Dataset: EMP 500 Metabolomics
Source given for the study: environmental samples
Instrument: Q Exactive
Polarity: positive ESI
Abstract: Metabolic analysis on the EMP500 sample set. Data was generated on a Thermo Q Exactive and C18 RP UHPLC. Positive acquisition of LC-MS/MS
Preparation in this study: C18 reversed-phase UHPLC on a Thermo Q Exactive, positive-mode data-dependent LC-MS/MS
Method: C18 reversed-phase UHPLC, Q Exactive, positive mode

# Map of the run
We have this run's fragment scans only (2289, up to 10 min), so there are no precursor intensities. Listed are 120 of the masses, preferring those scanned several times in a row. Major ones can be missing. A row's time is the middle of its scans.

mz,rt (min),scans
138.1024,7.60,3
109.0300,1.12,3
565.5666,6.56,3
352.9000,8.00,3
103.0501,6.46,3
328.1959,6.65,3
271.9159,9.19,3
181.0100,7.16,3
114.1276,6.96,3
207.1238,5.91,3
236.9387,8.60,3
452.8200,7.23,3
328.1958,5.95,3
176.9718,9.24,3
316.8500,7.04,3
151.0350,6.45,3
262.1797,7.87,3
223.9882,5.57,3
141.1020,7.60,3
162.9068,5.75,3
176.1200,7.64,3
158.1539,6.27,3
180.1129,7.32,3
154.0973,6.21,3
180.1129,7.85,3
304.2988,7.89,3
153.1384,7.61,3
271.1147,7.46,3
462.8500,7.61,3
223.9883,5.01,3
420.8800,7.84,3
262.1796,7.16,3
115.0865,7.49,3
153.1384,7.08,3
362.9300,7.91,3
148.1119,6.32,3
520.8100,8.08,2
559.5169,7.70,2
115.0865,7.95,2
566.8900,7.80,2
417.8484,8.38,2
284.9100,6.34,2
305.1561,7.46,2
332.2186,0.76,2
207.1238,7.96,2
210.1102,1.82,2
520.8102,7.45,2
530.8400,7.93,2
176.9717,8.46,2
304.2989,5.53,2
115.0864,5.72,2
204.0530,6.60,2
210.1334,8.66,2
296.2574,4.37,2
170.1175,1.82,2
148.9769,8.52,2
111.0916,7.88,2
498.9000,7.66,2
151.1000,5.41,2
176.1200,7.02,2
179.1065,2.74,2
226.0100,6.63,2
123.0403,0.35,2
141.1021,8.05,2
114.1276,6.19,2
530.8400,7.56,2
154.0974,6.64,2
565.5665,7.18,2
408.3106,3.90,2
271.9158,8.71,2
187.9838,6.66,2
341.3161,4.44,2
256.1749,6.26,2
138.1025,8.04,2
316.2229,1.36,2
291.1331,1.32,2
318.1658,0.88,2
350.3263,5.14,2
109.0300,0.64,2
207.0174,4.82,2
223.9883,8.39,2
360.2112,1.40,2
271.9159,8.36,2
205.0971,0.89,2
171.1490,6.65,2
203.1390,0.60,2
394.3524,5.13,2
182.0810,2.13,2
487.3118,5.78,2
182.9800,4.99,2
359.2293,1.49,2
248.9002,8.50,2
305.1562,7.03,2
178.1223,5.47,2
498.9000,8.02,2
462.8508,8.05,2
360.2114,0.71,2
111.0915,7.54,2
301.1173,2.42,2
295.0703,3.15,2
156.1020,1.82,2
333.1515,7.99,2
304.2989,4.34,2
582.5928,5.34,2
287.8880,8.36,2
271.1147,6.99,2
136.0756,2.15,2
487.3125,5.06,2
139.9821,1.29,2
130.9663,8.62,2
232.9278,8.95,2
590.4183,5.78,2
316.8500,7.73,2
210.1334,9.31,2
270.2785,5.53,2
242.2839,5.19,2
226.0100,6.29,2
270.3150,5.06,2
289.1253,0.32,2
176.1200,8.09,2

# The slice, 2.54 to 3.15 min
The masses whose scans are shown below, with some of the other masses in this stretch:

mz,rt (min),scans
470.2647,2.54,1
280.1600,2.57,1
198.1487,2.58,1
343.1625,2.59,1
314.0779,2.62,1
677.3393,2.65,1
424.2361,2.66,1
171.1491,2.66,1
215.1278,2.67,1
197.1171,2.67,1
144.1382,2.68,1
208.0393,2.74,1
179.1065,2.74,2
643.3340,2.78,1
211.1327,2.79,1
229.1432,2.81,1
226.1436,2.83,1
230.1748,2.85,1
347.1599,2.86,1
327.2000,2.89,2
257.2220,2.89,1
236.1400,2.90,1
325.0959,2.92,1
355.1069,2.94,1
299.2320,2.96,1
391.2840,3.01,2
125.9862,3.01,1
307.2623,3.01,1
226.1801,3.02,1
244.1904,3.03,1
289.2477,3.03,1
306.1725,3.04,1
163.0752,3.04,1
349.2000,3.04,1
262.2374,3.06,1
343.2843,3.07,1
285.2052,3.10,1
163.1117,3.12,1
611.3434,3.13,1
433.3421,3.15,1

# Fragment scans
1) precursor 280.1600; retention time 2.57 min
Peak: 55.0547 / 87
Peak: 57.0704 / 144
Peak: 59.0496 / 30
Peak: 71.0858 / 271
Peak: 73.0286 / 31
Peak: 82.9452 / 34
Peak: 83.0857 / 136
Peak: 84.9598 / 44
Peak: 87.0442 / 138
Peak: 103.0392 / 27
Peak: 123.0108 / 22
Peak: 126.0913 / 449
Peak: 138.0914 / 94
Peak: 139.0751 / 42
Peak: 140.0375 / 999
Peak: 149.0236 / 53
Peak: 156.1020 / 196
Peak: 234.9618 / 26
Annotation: Fragments with one fitting formula: 71.0858 C5H11+, 57.0704 C4H9+, 55.0547 C4H7+.

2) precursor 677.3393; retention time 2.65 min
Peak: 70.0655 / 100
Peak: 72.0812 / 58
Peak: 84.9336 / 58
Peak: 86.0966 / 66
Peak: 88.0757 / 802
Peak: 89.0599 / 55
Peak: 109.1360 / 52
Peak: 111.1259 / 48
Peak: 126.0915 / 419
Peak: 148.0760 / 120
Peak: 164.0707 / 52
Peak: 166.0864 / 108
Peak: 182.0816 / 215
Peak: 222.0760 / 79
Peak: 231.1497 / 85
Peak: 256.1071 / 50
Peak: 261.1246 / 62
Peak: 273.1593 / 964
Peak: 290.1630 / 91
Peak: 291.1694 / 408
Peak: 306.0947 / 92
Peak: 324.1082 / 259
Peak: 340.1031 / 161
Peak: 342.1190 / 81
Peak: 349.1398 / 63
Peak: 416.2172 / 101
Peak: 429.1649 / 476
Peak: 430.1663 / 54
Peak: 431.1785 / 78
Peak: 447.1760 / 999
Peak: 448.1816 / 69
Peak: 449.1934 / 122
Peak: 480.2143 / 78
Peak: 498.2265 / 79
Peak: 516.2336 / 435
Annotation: Fragments with one fitting formula: 126.0915 C7H12NO+, 89.0599 C4H9O2+, 88.0757 C4H10NO+, 86.0966 C5H12N+, 72.0812 C4H10N+, 70.0655 C4H8N+.

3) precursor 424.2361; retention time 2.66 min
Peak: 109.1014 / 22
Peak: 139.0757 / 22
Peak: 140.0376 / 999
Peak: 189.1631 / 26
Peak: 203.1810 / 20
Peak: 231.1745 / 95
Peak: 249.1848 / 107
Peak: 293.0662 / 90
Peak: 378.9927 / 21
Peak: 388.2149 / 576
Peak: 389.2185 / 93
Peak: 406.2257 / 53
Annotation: Ion formula probably C19H38NO7S+.
Fragment ions:
- 140.0376 C3H10NO3S+
- 231.1745 C16H23O+
- 249.1848 C16H25O2+
- 388.2149 C19H34NO5S+ (2 H2O lost)
- 406.2257 C19H36NO6S+ (H2O lost)

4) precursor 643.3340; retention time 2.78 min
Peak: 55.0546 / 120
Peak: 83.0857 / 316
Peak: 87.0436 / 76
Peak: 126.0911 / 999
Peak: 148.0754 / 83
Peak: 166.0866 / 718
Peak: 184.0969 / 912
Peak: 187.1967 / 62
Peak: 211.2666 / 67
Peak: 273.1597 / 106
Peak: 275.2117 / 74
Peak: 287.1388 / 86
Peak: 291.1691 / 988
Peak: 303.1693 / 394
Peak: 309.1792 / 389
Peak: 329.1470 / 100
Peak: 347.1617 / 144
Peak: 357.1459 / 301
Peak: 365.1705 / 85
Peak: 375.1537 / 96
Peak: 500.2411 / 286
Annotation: Fragments with one fitting formula: 166.0866 C9H12NO2+, 126.0911 C7H12NO+, 87.0436 C4H7O2+, 83.0857 C6H11+, 55.0546 C4H7+.

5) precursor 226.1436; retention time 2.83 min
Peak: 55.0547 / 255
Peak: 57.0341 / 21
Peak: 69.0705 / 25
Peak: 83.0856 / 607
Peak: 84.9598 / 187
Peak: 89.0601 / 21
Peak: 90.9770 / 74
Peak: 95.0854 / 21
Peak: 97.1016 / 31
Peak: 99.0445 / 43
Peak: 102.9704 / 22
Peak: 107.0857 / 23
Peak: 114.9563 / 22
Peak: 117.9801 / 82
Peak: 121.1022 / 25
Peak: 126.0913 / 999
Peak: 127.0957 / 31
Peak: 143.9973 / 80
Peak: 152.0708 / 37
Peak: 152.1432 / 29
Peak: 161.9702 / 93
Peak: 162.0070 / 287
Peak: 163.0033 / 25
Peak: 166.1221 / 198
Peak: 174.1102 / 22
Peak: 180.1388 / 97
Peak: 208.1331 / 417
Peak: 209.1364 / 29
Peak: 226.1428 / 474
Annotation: Likely formula C12H19NO3 ([M+H]+, ion C12H20NO3+).
Fragment ions:
- 55.0547 C4H7+
- 83.0856 C6H11+
- 99.0445 C5H7O2+
- 126.0913 C7H12NO+
- 166.1221 C10H16NO+ (C2H4O2 lost)
- 180.1388 C11H18NO+ (CH2O2 lost)
- 208.1331 C12H18NO2+ (H2O lost)
- 226.1428 precursor

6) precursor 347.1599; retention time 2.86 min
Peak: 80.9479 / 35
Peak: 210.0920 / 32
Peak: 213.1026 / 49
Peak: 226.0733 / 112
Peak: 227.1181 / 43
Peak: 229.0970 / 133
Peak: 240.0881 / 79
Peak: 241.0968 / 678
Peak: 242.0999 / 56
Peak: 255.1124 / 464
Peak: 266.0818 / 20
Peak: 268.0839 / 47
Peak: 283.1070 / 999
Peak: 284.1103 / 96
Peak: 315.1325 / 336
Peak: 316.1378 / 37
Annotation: Likely formula C18H22N2O5 ([M+H]+, ion C18H23N2O5+).
Fragment ions:
- 213.1026 C13H13N2O+
- 226.0733 C13H10N2O2+•
- 227.1181 C14H15N2O+
- 229.0970 C13H13N2O2+
- 241.0968 C14H13N2O2+
- 255.1124 C15H15N2O2+ (C3H8O3 lost)
- 283.1070 C16H15N2O3+
- 315.1325 C17H19N2O4+ (CH4O lost)

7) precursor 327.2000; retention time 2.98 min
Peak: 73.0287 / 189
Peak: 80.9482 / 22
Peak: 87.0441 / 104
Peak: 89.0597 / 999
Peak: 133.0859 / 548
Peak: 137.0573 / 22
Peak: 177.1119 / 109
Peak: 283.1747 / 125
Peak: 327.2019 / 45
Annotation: Likely heptaethylene glycol, OCCOCCOCCOCCOCCOCCOCCO (C14H30O8, [M+H]+). Class: Organooxygen compounds.
Ranked candidates for C14H30O8 [M+H]+:
- heptaethylene glycol, OCCOCCOCCOCCOCCOCCOCCO 0.74
- other 0.26
Fragment ions:
- 73.0287 C3H5O2+
- 87.0441 C4H7O2+
- 89.0597 C4H9O2+ from *CCOCCO
- 133.0859 C6H13O3+ from *CCOCCOCCO
- 177.1119 C8H17O4+ from *CCOCCOCCOCCO
- 283.1747 C12H27O7+ (C2H4O lost)
- 327.2019 precursor

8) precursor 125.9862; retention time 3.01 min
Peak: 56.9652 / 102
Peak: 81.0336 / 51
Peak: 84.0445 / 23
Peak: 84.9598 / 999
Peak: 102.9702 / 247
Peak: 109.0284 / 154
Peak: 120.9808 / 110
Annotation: Probably not a sample metabolite as such: calcium adduct ion, CaC3H4NO2+.

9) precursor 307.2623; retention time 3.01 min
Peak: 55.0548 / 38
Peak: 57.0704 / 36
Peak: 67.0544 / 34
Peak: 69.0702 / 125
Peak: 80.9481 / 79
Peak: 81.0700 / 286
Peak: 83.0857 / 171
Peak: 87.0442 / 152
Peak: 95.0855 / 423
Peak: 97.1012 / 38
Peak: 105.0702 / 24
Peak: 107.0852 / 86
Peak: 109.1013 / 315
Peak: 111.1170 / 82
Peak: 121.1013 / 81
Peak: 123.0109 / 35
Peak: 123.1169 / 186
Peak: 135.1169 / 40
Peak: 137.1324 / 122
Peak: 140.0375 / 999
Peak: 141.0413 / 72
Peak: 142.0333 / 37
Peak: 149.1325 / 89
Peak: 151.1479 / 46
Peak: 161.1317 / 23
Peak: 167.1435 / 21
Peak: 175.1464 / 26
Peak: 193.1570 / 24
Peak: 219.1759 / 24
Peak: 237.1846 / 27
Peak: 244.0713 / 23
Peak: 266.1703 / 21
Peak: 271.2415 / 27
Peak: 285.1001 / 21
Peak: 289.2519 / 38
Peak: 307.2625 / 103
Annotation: Likely formula C20H34O2 ([M+H]+, ion C20H35O2+).
Ranked candidates for C20H34O2 [M+H]+:
- CC1=C(CCC(C)CC=CC(C)CC(=O)O)C(C)(C)CCC1 0.08
- C=C1CCC2C(C)(C)CCCC2(C)C1CCC(C)CC(=O)O 0.06
- other 0.86
Fragment ions:
- 69.0702 C5H9+
- 81.0700 C6H9+
- 83.0857 C6H11+
- 87.0442 C4H7O2+
- 95.0855 C7H11+
- 107.0852 C8H11+
- 109.1013 C8H13+
- 111.1170 C8H15+
- 121.1013 C9H13+
- 123.1169 C9H15+
- 135.1169 C10H15+
- 137.1324 C10H17+
- 149.1325 C11H17+
- 151.1479 C11H19+
- 307.2625 precursor

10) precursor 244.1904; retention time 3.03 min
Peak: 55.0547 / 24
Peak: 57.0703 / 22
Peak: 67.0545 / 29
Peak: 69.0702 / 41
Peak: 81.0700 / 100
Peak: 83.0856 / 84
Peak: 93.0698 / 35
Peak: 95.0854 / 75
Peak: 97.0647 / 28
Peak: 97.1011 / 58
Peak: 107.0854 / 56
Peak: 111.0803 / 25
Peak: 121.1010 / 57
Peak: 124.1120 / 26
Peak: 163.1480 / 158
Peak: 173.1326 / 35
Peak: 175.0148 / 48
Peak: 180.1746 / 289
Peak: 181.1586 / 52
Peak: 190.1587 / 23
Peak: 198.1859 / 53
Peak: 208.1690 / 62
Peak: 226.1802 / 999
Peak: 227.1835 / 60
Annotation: Likely formula C13H25NO3 ([M+H]+, ion C13H26NO3+).
Ranked candidates for C13H25NO3 [M+H]+:
- 13-amino-13-oxotridecanoic acid, NC(=O)CCCCCCCCCCCC(=O)O (in silico) 0.21
- other 0.79
Fragment ions:
- 69.0702 C5H9+
- 81.0700 C6H9+
- 83.0856 C6H11+
- 95.0854 C7H11+
- 97.1011 C7H13+
- 107.0854 C8H11+
- 121.1010 C9H13+
- 163.1480 C12H19+
- 180.1746 C12H22N+ (CH2O2 + H2O lost)
- 181.1586 C12H21O+ (CH5NO2 lost)
- 198.1859 C12H24NO+ (CH2O2 lost)
- 208.1690 C13H22NO+ (2 H2O lost)
- 226.1802 C13H24NO2+ (H2O lost)

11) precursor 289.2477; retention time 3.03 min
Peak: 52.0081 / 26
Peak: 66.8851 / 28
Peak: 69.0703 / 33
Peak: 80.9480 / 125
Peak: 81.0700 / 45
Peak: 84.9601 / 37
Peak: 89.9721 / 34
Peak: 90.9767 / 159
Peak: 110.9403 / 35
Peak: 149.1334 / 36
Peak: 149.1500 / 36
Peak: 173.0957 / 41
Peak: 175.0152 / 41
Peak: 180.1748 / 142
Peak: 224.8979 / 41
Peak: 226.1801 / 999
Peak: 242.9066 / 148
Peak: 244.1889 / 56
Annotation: Likely formula C15H29NO3 ([M+NH4]+, ion C15H33N2O3+). This scan alone may not settle the call.
Ranked candidates for C15H29NO3 [M+NH4]+:
- CN(C)C(=O)CCCCCCCCCCCC(=O)O (in silico) 0.04
- CCNC(=O)CCCCCCCCCCCC(=O)O (in silico) 0.04
- N-Dodecanoyl-N-methylglycine, CCCCCCCCCCCC(=O)N(C)CC(=O)O 0.03
- Gly-C13:0, CCCCCCCCCCCCC(=O)NCC(=O)O 0.03
- other 0.86
Fragment ions:
- 81.0700 C6H9+
- 180.1748 C12H22N+
- 226.1801 C13H24NO2+

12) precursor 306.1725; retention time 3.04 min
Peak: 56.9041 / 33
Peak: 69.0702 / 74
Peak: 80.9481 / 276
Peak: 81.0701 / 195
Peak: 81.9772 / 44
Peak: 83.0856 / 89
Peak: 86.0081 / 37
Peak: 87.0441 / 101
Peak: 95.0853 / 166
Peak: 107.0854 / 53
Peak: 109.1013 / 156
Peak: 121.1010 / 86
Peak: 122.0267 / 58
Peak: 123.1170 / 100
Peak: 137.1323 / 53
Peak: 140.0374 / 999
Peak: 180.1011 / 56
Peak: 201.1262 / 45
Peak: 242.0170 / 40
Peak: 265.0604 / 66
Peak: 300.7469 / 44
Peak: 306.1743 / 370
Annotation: Formula candidates: C14H28NO4S+, score 0.54. The first would be C14H27NO4S as [M+H]+. Assuming C14H28NO4S+: fragments: 140.0374 C3H10NO3S+, 137.1323 C10H17+, 123.1170 C9H15+, 122.0267 C3H8NO2S+, 121.1010 C9H13+, 109.1013 C8H13+, 107.0854 C8H11+, 95.0853 C7H11+, 87.0441 C4H7O2+, 83.0856 C6H11+, 81.0701 C6H9+, 69.0702 C5H9+. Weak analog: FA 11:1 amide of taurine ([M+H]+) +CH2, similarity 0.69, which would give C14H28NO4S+.

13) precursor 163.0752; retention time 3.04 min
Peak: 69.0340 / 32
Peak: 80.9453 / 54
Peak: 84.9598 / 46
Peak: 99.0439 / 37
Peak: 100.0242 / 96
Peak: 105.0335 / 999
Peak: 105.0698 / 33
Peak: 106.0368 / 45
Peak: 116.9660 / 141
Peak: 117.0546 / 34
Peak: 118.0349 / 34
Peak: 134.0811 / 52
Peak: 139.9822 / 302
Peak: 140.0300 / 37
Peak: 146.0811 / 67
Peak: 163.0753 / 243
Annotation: The ion is C10H11O2+. May be an in-source fragment.
Fragment ions:
- 105.0335 C7H5O+ (C3H6O lost)
- 163.0753 precursor

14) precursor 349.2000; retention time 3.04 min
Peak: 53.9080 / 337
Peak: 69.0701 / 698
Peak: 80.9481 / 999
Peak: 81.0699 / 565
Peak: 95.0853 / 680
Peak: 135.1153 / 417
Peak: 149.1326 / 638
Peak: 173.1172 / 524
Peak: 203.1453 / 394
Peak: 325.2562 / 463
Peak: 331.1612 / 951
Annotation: Ion formula probably C20H29O5+.

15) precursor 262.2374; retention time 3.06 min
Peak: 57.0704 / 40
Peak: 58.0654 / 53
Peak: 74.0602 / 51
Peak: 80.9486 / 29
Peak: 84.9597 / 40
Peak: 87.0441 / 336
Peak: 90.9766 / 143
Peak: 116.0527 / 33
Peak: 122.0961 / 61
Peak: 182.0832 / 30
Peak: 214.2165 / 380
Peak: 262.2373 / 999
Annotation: Ion formula probably C14H32NO3+.
Ranked candidates for C14H32NO3 [M]+:
- CCCCCCCCCC[N+](CO)(CO)CCO (in silico) 0.08
- CCCCCCCCCC[N+](O)(CCO)CCO (in silico) 0.05
- other 0.87
Fragment ions:
- 57.0704 C4H9+
- 58.0654 C3H8N+
- 74.0602 C3H8NO+
- 87.0441 C4H7O2+
- 122.0961 C8H12N+
- 214.2165 C13H28NO+ (CH4O2 lost)
- 262.2373 precursor

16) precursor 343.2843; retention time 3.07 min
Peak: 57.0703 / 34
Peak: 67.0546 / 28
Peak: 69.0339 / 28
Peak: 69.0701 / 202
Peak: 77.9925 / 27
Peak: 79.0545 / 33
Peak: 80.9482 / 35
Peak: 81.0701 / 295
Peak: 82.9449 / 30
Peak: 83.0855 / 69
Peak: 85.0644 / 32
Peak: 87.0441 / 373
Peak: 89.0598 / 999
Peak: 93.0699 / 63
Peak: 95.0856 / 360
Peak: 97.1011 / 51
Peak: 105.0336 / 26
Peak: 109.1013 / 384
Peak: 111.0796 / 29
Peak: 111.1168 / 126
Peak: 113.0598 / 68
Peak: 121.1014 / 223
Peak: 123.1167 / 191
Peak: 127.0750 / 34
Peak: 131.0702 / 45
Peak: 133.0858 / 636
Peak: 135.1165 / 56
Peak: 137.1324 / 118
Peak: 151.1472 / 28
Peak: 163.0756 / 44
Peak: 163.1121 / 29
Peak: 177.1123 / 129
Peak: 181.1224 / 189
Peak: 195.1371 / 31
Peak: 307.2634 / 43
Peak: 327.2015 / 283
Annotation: Likely formula C20H38O4 ([M+H]+, ion C20H39O4+).
Ranked candidates for C20H38O4 [M+H]+:
- 9-acetyloxyoctadecanoic acid, CCCCCCCCCC(CCCCCCCC(=O)O)OC(C)=O 0.05
- 10-acetyloxyoctadecanoic acid, CCCCCCCCC(CCCCCCCCC(=O)O)OC(C)=O 0.05
- 8-acetyloxyoctadecanoic acid, CCCCCCCCCCC(CCCCCCC(=O)O)OC(C)=O 0.04
- other 0.86
Fragment ions:
- 69.0701 C5H9+
- 81.0701 C6H9+
- 83.0855 C6H11+
- 87.0441 C4H7O2+
- 93.0699 C7H9+
- 95.0856 C7H11+
- 97.1011 C7H13+
- 109.1013 C8H13+
- 111.1168 C8H15+
- 113.0598 C6H9O2+
- 121.1014 C9H13+
- 123.1167 C9H15+
- 131.0702 C6H11O3+
- 135.1165 C10H15+
- 137.1324 C10H17+
- 181.1224 C11H17O2+
- 307.2634 C20H35O2+ (2 H2O lost)

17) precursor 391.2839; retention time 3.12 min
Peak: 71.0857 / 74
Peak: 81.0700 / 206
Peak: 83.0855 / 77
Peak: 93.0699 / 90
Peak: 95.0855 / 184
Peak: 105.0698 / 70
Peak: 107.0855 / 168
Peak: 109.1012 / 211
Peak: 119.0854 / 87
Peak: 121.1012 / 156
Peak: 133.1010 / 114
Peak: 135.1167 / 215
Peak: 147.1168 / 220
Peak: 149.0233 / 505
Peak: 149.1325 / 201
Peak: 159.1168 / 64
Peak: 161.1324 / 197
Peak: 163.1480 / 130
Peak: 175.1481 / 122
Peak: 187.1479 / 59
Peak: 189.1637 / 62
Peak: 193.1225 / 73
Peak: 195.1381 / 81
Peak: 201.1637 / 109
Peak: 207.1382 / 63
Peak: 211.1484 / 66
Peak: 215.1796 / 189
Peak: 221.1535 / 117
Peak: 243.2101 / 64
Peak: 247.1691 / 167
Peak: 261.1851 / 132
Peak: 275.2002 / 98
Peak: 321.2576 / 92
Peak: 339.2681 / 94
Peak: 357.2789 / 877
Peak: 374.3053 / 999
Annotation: Likely formula C24H38O4 ([M+H]+, ion C24H39O4+).
Fragment ions:
- 71.0857 C5H11+
- 81.0700 C6H9+
- 83.0855 C6H11+
- 93.0699 C7H9+
- 95.0855 C7H11+
- 105.0698 C8H9+
- 107.0855 C8H11+
- 109.1012 C8H13+
- 119.0854 C9H11+
- 121.1012 C9H13+
- 133.1010 C10H13+
- 135.1167 C10H15+
- 147.1168 C11H15+
- 149.0233 C8H5O3+
- 149.1325 C11H17+
- 159.1168 C12H15+
- 161.1324 C12H17+
- 163.1480 C12H19+
- 175.1481 C13H19+
- 187.1479 C14H19+
- 189.1637 C14H21+
- 193.1225 C12H17O2+
- 195.1381 C12H19O2+
- 201.1637 C15H21+
- 207.1382 C13H19O2+
- 211.1484 C16H19+
- 215.1796 C16H23+
- 221.1535 C14H21O2+
- 243.2101 C18H27+
- 247.1691 C16H23O2+
- 261.1851 C17H25O2+
- 275.2002 C18H27O2+

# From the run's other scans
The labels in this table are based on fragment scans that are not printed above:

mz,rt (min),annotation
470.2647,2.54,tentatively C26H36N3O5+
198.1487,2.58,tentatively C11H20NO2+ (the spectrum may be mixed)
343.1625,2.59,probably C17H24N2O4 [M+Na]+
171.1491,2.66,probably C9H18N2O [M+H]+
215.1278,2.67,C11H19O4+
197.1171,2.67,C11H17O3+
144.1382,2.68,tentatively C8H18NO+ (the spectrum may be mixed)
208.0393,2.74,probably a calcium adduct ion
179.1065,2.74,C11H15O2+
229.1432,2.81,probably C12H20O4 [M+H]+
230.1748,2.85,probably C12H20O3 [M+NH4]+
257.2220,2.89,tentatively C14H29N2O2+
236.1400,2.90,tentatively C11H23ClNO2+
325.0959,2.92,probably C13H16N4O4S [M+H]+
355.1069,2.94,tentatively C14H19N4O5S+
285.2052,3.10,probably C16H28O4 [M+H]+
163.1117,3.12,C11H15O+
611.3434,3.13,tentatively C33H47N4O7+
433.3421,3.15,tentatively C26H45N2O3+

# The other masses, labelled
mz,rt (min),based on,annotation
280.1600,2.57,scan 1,unlabelled
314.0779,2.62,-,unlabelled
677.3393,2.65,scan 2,unlabelled
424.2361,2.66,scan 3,tentatively C19H38NO7S+
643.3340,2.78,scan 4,unlabelled
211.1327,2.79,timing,probably [M+H-H2O]+ of the molecule that gives 229.1432 (C12H20O4)
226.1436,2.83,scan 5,probably C12H19NO3 [M+H]+
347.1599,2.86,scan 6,probably C18H22N2O5 [M+H]+
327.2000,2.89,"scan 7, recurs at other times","likely heptaethylene glycol, C14H30O8 [M+H]+, usually a lab contaminant (perhaps background, or a peak's tail)"
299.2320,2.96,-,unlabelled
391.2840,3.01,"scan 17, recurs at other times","probably C24H38O4 [M+H]+ (perhaps background, or a peak's tail)"
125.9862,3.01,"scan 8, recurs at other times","probably a calcium adduct ion (perhaps background, or a peak's tail)"
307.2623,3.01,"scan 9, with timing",probably [M+H-2H2O]+ of the molecule that gives 343.2843 (C20H38O4)
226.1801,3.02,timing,probably [M+H-H2O]+ of the molecule that gives 244.1904 (C13H25NO3)
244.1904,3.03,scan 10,probably C13H25NO3 [M+H]+
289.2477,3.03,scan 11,probably C15H29NO3 [M+NH4]+
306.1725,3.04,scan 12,unlabelled
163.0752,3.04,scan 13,C10H11O2+
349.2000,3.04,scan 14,tentatively C20H29O5+
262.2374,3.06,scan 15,tentatively C14H32NO3+
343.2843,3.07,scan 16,probably C20H38O4 [M+H]+

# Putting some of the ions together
- At 2.81 min, 2 masses probably come from one molecule, C12H20O4: 229.1432 [M+H]+ and 211.1327 [M+H-H2O]+.
- At 3.03 min, 2 masses probably come from one molecule, C13H25NO3: 244.1904 [M+H]+ and 226.1801 [M+H-H2O]+.
- At 3.07 min, 2 masses probably come from one molecule, C20H38O4: 343.2843 [M+H]+ and 307.2623 [M+H-2H2O]+.